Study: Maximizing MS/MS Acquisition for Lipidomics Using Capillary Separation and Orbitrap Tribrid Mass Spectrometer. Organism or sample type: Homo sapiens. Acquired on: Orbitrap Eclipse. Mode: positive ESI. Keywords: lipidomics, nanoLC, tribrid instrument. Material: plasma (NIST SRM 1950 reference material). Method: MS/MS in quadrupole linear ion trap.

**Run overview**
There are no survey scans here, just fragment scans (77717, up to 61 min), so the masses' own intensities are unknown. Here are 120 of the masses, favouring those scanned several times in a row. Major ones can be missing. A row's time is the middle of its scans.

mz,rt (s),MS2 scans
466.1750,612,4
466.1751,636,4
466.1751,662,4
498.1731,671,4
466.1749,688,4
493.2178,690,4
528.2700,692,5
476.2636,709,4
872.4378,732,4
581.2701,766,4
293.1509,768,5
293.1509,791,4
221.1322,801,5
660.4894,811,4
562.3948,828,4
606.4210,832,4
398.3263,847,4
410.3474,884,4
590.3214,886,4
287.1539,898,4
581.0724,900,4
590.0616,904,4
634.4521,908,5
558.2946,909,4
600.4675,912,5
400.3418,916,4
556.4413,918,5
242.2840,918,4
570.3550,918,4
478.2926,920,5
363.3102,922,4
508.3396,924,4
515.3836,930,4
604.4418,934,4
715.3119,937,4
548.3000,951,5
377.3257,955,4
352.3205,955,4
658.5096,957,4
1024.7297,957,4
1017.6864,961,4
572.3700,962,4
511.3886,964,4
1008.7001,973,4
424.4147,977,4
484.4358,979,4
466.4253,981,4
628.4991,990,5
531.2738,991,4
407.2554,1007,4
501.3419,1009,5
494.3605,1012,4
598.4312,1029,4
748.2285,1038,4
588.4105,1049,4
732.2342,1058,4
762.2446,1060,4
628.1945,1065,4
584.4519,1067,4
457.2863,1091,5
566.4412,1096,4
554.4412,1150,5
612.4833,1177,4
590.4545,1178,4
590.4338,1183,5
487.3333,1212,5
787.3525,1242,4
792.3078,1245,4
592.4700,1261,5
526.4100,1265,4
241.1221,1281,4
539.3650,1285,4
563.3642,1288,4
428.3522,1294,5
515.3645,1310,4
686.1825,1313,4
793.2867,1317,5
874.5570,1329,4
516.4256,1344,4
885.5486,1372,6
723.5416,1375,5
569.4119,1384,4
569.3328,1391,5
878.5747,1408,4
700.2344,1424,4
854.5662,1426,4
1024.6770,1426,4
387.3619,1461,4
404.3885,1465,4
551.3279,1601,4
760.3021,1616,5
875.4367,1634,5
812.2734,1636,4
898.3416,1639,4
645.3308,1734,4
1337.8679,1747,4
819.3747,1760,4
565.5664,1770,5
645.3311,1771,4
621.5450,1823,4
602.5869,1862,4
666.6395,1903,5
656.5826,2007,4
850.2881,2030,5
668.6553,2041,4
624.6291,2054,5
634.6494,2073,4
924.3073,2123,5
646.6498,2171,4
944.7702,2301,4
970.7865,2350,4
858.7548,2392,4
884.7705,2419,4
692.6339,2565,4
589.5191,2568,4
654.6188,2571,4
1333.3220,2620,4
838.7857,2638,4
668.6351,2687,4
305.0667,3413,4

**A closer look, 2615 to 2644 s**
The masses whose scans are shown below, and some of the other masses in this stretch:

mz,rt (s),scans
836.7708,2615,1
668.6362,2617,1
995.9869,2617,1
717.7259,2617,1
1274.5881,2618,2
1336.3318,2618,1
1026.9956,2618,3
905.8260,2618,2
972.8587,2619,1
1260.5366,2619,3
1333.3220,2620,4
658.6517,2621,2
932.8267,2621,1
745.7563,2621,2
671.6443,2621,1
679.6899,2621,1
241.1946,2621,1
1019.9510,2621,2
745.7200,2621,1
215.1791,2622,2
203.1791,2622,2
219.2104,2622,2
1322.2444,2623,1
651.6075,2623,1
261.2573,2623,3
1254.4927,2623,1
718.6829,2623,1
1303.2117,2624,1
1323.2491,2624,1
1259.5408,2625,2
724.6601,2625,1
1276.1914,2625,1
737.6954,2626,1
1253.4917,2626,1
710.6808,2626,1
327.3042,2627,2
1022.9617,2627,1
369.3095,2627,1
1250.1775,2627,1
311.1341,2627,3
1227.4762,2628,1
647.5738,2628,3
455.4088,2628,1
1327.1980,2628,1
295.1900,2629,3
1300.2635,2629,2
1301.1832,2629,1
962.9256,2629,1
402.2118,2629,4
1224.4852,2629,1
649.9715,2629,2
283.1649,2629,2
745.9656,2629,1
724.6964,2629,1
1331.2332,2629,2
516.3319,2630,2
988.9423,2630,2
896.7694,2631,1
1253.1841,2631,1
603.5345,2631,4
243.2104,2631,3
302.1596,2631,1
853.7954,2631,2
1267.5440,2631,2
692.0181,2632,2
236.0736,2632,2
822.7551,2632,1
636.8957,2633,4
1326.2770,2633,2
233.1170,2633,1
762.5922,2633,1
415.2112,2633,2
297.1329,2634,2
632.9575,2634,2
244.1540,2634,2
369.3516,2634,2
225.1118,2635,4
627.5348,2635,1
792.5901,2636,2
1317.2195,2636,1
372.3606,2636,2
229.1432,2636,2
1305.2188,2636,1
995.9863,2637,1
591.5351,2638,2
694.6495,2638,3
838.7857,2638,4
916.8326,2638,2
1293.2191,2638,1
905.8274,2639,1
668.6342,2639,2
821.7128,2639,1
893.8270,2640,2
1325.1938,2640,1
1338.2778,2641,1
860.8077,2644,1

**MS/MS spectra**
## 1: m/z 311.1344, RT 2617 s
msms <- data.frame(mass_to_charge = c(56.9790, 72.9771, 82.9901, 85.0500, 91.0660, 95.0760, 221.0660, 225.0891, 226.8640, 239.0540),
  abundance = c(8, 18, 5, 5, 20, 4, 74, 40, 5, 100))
Likely siloxane background ion. This scan alone may not settle the call. Estimated probability 0.93.

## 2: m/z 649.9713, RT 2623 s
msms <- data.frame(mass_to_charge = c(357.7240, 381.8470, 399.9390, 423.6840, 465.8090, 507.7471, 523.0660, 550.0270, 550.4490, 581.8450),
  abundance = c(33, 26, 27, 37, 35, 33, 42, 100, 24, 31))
Likely inorganic or metal-containing ion. Estimated probability 0.65.

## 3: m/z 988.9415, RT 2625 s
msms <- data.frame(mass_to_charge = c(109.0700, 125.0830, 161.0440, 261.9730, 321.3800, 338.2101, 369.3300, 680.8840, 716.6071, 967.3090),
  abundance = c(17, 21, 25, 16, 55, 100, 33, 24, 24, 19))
Unknown.

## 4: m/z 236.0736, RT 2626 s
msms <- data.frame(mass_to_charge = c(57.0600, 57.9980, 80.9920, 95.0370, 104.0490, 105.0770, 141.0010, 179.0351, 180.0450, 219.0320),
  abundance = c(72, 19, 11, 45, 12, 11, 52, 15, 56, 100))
Not annotated.

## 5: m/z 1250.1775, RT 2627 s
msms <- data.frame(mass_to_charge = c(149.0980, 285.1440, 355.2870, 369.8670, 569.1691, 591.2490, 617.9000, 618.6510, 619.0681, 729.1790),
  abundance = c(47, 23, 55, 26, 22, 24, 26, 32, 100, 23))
Best ion formula, uncertain: C86H153O4+. Another ion of the same compound would help confirm this. Some main peaks are unassigned, so the spectrum may be mixed.

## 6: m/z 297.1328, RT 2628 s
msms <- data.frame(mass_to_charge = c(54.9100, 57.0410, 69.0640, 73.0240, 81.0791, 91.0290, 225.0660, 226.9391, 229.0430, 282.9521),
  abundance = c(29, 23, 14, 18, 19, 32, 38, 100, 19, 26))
No annotation.

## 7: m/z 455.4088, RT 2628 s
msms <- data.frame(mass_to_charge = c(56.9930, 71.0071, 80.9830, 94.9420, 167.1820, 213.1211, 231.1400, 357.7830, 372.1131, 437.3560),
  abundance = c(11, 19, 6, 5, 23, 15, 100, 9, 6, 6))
Best ion formula, uncertain: C28H55O4+. Another ion of the same compound would help confirm this.

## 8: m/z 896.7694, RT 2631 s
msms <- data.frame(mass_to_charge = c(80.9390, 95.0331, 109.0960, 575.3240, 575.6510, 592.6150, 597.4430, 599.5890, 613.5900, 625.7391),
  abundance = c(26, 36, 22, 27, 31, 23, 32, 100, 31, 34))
Best ion formula, uncertain: C57H102NO6+.

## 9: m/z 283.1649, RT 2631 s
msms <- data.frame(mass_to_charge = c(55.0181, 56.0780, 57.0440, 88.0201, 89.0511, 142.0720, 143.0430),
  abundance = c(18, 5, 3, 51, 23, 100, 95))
Best ion formula, uncertain: C14H23N2O4+. This scan alone may not settle the call. Some main peaks are unassigned, so the spectrum may be mixed.

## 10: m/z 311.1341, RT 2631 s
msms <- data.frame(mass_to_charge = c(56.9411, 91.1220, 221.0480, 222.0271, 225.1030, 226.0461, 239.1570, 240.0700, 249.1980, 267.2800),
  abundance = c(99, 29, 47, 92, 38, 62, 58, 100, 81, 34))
Likely siloxane background ion. This scan alone may not settle the call. Estimated probability 0.93.

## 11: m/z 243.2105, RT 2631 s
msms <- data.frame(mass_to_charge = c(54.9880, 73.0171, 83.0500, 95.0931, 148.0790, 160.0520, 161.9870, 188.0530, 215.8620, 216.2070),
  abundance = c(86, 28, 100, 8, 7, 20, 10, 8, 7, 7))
Best ion formula, uncertain: C18H27+. This scan alone may not settle the call. Some main peaks are unassigned, so the spectrum may be mixed.

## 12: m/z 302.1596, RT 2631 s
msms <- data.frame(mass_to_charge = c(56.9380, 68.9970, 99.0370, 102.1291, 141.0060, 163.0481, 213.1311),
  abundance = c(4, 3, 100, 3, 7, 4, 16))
Best ion formula, uncertain: C14H24NO6+. This scan alone may not settle the call. Some main peaks are unassigned, so the spectrum may be mixed.

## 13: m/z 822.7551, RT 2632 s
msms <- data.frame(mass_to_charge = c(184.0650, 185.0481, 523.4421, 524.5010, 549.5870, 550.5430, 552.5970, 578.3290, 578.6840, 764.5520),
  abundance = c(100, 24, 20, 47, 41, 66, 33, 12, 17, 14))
Best ion formula, uncertain: C51H100NO6+.

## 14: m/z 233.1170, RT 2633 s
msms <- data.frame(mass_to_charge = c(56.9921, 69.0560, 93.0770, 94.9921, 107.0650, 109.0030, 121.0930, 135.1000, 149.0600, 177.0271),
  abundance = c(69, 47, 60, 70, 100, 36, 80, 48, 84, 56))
No confident match or formula.

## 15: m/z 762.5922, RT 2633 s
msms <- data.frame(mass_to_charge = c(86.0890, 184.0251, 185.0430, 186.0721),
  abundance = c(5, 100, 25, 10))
Best ion formula, uncertain: C42H83NO8P+. What was isolated is the M+2 isotope of that ion.

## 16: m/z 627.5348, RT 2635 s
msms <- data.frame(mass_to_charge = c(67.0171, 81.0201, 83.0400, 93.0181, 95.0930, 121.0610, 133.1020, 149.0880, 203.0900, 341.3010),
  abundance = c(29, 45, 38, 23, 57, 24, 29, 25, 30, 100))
Best ion formula, uncertain: C41H71O4+. Some main peaks are unassigned, so the spectrum may be mixed.

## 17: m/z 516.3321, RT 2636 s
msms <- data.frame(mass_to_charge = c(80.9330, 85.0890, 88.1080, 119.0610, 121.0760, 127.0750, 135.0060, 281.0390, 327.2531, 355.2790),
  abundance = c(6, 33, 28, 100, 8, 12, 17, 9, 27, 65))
Unknown.

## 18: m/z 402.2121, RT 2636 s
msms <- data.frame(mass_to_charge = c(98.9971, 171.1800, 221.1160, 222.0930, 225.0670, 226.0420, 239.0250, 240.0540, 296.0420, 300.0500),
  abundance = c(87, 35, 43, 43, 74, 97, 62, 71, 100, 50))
Best ion formula, uncertain: C19H32NO8+. Some main peaks are unassigned, so the spectrum may be mixed.

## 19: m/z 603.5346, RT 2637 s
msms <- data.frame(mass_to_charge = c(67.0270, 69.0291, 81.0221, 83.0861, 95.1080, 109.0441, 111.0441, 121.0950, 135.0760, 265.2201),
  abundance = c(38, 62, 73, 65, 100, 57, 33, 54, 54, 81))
Best ion formula, uncertain: C39H71O4+.

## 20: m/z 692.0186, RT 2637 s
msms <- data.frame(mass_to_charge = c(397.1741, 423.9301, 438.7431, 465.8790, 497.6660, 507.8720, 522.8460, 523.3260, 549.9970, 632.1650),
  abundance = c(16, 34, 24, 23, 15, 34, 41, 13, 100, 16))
Likely inorganic or metal-containing ion. Estimated probability 0.65.

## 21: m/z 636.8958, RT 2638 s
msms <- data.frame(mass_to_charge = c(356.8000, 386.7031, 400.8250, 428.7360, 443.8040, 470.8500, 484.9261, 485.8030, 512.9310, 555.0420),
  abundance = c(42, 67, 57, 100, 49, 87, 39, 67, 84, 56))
Likely inorganic or metal-containing ion. Estimated probability 0.65.

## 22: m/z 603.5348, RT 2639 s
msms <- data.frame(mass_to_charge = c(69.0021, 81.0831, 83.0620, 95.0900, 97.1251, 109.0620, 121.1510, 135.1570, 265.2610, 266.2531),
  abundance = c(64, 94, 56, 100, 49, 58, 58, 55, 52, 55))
Best ion formula, uncertain: C39H71O4+. Some main peaks are unassigned, so the spectrum may be mixed.

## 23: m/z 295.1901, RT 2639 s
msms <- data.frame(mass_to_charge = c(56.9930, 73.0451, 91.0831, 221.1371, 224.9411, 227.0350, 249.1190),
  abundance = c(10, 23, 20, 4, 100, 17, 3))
Best ion formula, uncertain: C17H27O4+. Another ion of the same compound would help confirm this. Some main peaks are unassigned, so the spectrum may be mixed.

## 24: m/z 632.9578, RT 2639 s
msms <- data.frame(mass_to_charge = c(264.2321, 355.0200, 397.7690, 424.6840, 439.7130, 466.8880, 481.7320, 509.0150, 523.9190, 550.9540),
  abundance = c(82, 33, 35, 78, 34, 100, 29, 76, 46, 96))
Likely inorganic or metal-containing ion. Estimated probability 0.65.

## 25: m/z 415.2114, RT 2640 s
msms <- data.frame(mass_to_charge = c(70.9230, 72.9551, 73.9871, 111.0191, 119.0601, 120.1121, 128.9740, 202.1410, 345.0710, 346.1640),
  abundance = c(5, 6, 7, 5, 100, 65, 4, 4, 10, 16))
No confident match or formula.

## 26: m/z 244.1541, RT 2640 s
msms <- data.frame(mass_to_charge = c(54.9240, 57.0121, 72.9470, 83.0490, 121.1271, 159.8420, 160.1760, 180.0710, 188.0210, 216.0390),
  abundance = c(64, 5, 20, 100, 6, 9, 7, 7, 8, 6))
Best ion formula, uncertain: C12H22NO4+. Estimated probability 0.84.
Annotated peaks: 83.0490 C5H7O+

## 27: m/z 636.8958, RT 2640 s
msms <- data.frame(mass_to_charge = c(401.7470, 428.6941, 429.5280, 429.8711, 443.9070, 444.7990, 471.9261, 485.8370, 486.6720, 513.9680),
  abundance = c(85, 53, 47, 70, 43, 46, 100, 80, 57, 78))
Likely inorganic or metal-containing ion. Estimated probability 0.65.

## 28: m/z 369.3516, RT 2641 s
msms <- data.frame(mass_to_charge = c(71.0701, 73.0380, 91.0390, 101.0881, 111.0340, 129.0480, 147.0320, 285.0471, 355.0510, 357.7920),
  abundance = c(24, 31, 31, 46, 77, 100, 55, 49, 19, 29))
Best ion formula, uncertain: C27H45+. May be an in-source fragment. Some main peaks are unassigned, so the spectrum may be mixed.

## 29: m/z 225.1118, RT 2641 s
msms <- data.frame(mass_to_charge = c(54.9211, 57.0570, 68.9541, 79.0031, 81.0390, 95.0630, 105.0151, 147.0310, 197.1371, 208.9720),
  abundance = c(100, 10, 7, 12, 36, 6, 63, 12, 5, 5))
The ion is C12H17O4+. This scan alone may not settle the call.

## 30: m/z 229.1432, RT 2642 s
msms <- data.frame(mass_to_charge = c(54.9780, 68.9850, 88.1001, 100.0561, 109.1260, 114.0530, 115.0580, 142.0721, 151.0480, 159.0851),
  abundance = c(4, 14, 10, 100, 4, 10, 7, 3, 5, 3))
Best ion formula, uncertain: C12H21O4+. Another ion of the same compound would help confirm this. Some main peaks are unassigned, so the spectrum may be mixed.

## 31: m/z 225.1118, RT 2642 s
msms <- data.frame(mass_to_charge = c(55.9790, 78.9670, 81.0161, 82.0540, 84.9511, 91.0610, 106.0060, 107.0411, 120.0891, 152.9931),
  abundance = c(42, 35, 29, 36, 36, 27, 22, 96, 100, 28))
The ion is C12H17O4+. This scan alone may not settle the call. Some main peaks are unassigned, so the spectrum may be mixed.

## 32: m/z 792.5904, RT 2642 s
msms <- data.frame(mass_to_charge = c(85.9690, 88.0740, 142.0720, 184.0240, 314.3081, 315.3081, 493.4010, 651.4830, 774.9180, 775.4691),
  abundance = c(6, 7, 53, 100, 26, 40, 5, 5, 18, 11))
Best ion formula, uncertain: C46H83NO7P+.

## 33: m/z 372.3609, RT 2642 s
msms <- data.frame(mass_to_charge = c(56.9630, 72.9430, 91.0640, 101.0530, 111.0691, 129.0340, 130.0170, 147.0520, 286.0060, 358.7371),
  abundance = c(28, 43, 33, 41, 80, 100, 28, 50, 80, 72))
Unassigned.

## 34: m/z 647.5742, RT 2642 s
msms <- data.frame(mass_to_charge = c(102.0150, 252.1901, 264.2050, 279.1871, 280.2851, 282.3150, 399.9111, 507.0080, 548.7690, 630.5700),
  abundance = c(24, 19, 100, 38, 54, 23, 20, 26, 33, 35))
Best ion formula, uncertain: C43H76NaO2+. Another ion of the same compound would help confirm this. Some main peaks are unassigned, so the spectrum may be mixed.

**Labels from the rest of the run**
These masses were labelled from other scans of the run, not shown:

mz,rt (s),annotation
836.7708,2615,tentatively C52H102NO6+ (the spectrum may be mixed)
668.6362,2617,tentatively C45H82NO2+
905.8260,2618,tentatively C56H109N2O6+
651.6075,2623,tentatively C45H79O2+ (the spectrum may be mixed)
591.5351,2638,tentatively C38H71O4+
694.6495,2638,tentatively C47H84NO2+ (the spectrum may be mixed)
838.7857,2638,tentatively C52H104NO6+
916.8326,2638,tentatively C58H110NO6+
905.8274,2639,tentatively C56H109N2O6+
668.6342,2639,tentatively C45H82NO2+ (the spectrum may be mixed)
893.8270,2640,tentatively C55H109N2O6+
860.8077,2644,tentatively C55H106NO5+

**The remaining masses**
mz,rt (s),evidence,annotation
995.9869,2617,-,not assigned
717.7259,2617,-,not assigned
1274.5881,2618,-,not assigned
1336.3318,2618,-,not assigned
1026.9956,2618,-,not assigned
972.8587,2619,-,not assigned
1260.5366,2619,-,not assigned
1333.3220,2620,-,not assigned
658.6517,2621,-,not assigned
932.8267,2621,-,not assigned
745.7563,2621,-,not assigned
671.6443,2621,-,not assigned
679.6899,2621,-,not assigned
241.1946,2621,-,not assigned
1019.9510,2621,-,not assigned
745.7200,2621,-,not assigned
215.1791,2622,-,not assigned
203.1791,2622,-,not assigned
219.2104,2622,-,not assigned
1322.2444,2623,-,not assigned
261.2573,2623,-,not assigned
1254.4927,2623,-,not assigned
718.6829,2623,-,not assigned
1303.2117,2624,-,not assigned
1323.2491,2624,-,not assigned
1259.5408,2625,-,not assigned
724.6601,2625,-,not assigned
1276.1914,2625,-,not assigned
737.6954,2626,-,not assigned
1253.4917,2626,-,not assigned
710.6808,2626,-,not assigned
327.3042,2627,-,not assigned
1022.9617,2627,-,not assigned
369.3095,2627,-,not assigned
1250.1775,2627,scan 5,tentatively C86H153O4+ (the spectrum may be mixed)
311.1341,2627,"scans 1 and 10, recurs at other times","probably a siloxane background ion (perhaps background, or a peak's tail)"
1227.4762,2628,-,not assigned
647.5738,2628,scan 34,tentatively C43H76NaO2+ (the spectrum may be mixed)
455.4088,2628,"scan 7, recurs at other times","tentatively C28H55O4+ (perhaps background, or a peak's tail)"
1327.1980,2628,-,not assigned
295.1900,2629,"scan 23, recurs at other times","tentatively C17H27O4+ (the spectrum may be mixed) (perhaps background, or a peak's tail)"
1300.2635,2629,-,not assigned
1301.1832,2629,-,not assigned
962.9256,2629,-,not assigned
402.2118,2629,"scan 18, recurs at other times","tentatively C19H32NO8+ (the spectrum may be mixed) (perhaps background, or a peak's tail)"
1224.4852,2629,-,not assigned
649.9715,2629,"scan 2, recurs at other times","probably an inorganic or metal-containing ion (perhaps background, or a peak's tail)"
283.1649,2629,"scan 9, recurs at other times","tentatively C14H23N2O4+ (the spectrum may be mixed) (perhaps background, or a peak's tail)"
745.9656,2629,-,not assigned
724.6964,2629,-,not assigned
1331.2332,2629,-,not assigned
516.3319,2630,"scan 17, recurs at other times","not assigned (perhaps background, or a peak's tail)"
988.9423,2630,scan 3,not assigned
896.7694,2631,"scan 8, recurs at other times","tentatively C57H102NO6+ (perhaps background, or a peak's tail)"
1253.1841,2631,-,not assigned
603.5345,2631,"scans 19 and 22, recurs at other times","tentatively C39H71O4+ (perhaps background, or a peak's tail)"
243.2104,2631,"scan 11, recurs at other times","tentatively C18H27+ (the spectrum may be mixed) (perhaps background, or a peak's tail)"
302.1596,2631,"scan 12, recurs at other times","tentatively C14H24NO6+ (the spectrum may be mixed) (perhaps background, or a peak's tail)"
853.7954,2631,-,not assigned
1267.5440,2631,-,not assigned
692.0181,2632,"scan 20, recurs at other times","probably an inorganic or metal-containing ion (perhaps background, or a peak's tail)"
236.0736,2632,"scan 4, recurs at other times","not assigned (perhaps background, or a peak's tail)"
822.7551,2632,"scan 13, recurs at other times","tentatively C51H100NO6+ (perhaps background, or a peak's tail)"
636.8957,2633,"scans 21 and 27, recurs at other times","probably an inorganic or metal-containing ion (perhaps background, or a peak's tail)"
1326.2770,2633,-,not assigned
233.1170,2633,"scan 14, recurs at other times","not assigned (perhaps background, or a peak's tail)"
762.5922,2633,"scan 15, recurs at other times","perhaps an isotope peak of C42H83NO8P+ (perhaps background, or a peak's tail)"
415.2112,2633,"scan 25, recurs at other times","not assigned (perhaps background, or a peak's tail)"
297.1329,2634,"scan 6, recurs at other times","not assigned (perhaps background, or a peak's tail)"
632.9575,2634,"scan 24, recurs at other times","probably an inorganic or metal-containing ion (perhaps background, or a peak's tail)"
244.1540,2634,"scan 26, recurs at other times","tentatively C12H22NO4+ (perhaps background, or a peak's tail)"
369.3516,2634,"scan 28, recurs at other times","tentatively C27H45+ (the spectrum may be mixed) (perhaps background, or a peak's tail)"
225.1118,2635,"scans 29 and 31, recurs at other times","probably C12H17O4+ (perhaps background, or a peak's tail)"
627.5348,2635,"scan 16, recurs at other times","tentatively C41H71O4+ (the spectrum may be mixed) (perhaps background, or a peak's tail)"
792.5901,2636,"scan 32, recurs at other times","tentatively C46H83NO7P+ (perhaps background, or a peak's tail)"
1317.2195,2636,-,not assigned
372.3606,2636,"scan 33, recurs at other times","not assigned (perhaps background, or a peak's tail)"
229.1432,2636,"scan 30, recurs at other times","tentatively C12H21O4+ (the spectrum may be mixed) (perhaps background, or a peak's tail)"
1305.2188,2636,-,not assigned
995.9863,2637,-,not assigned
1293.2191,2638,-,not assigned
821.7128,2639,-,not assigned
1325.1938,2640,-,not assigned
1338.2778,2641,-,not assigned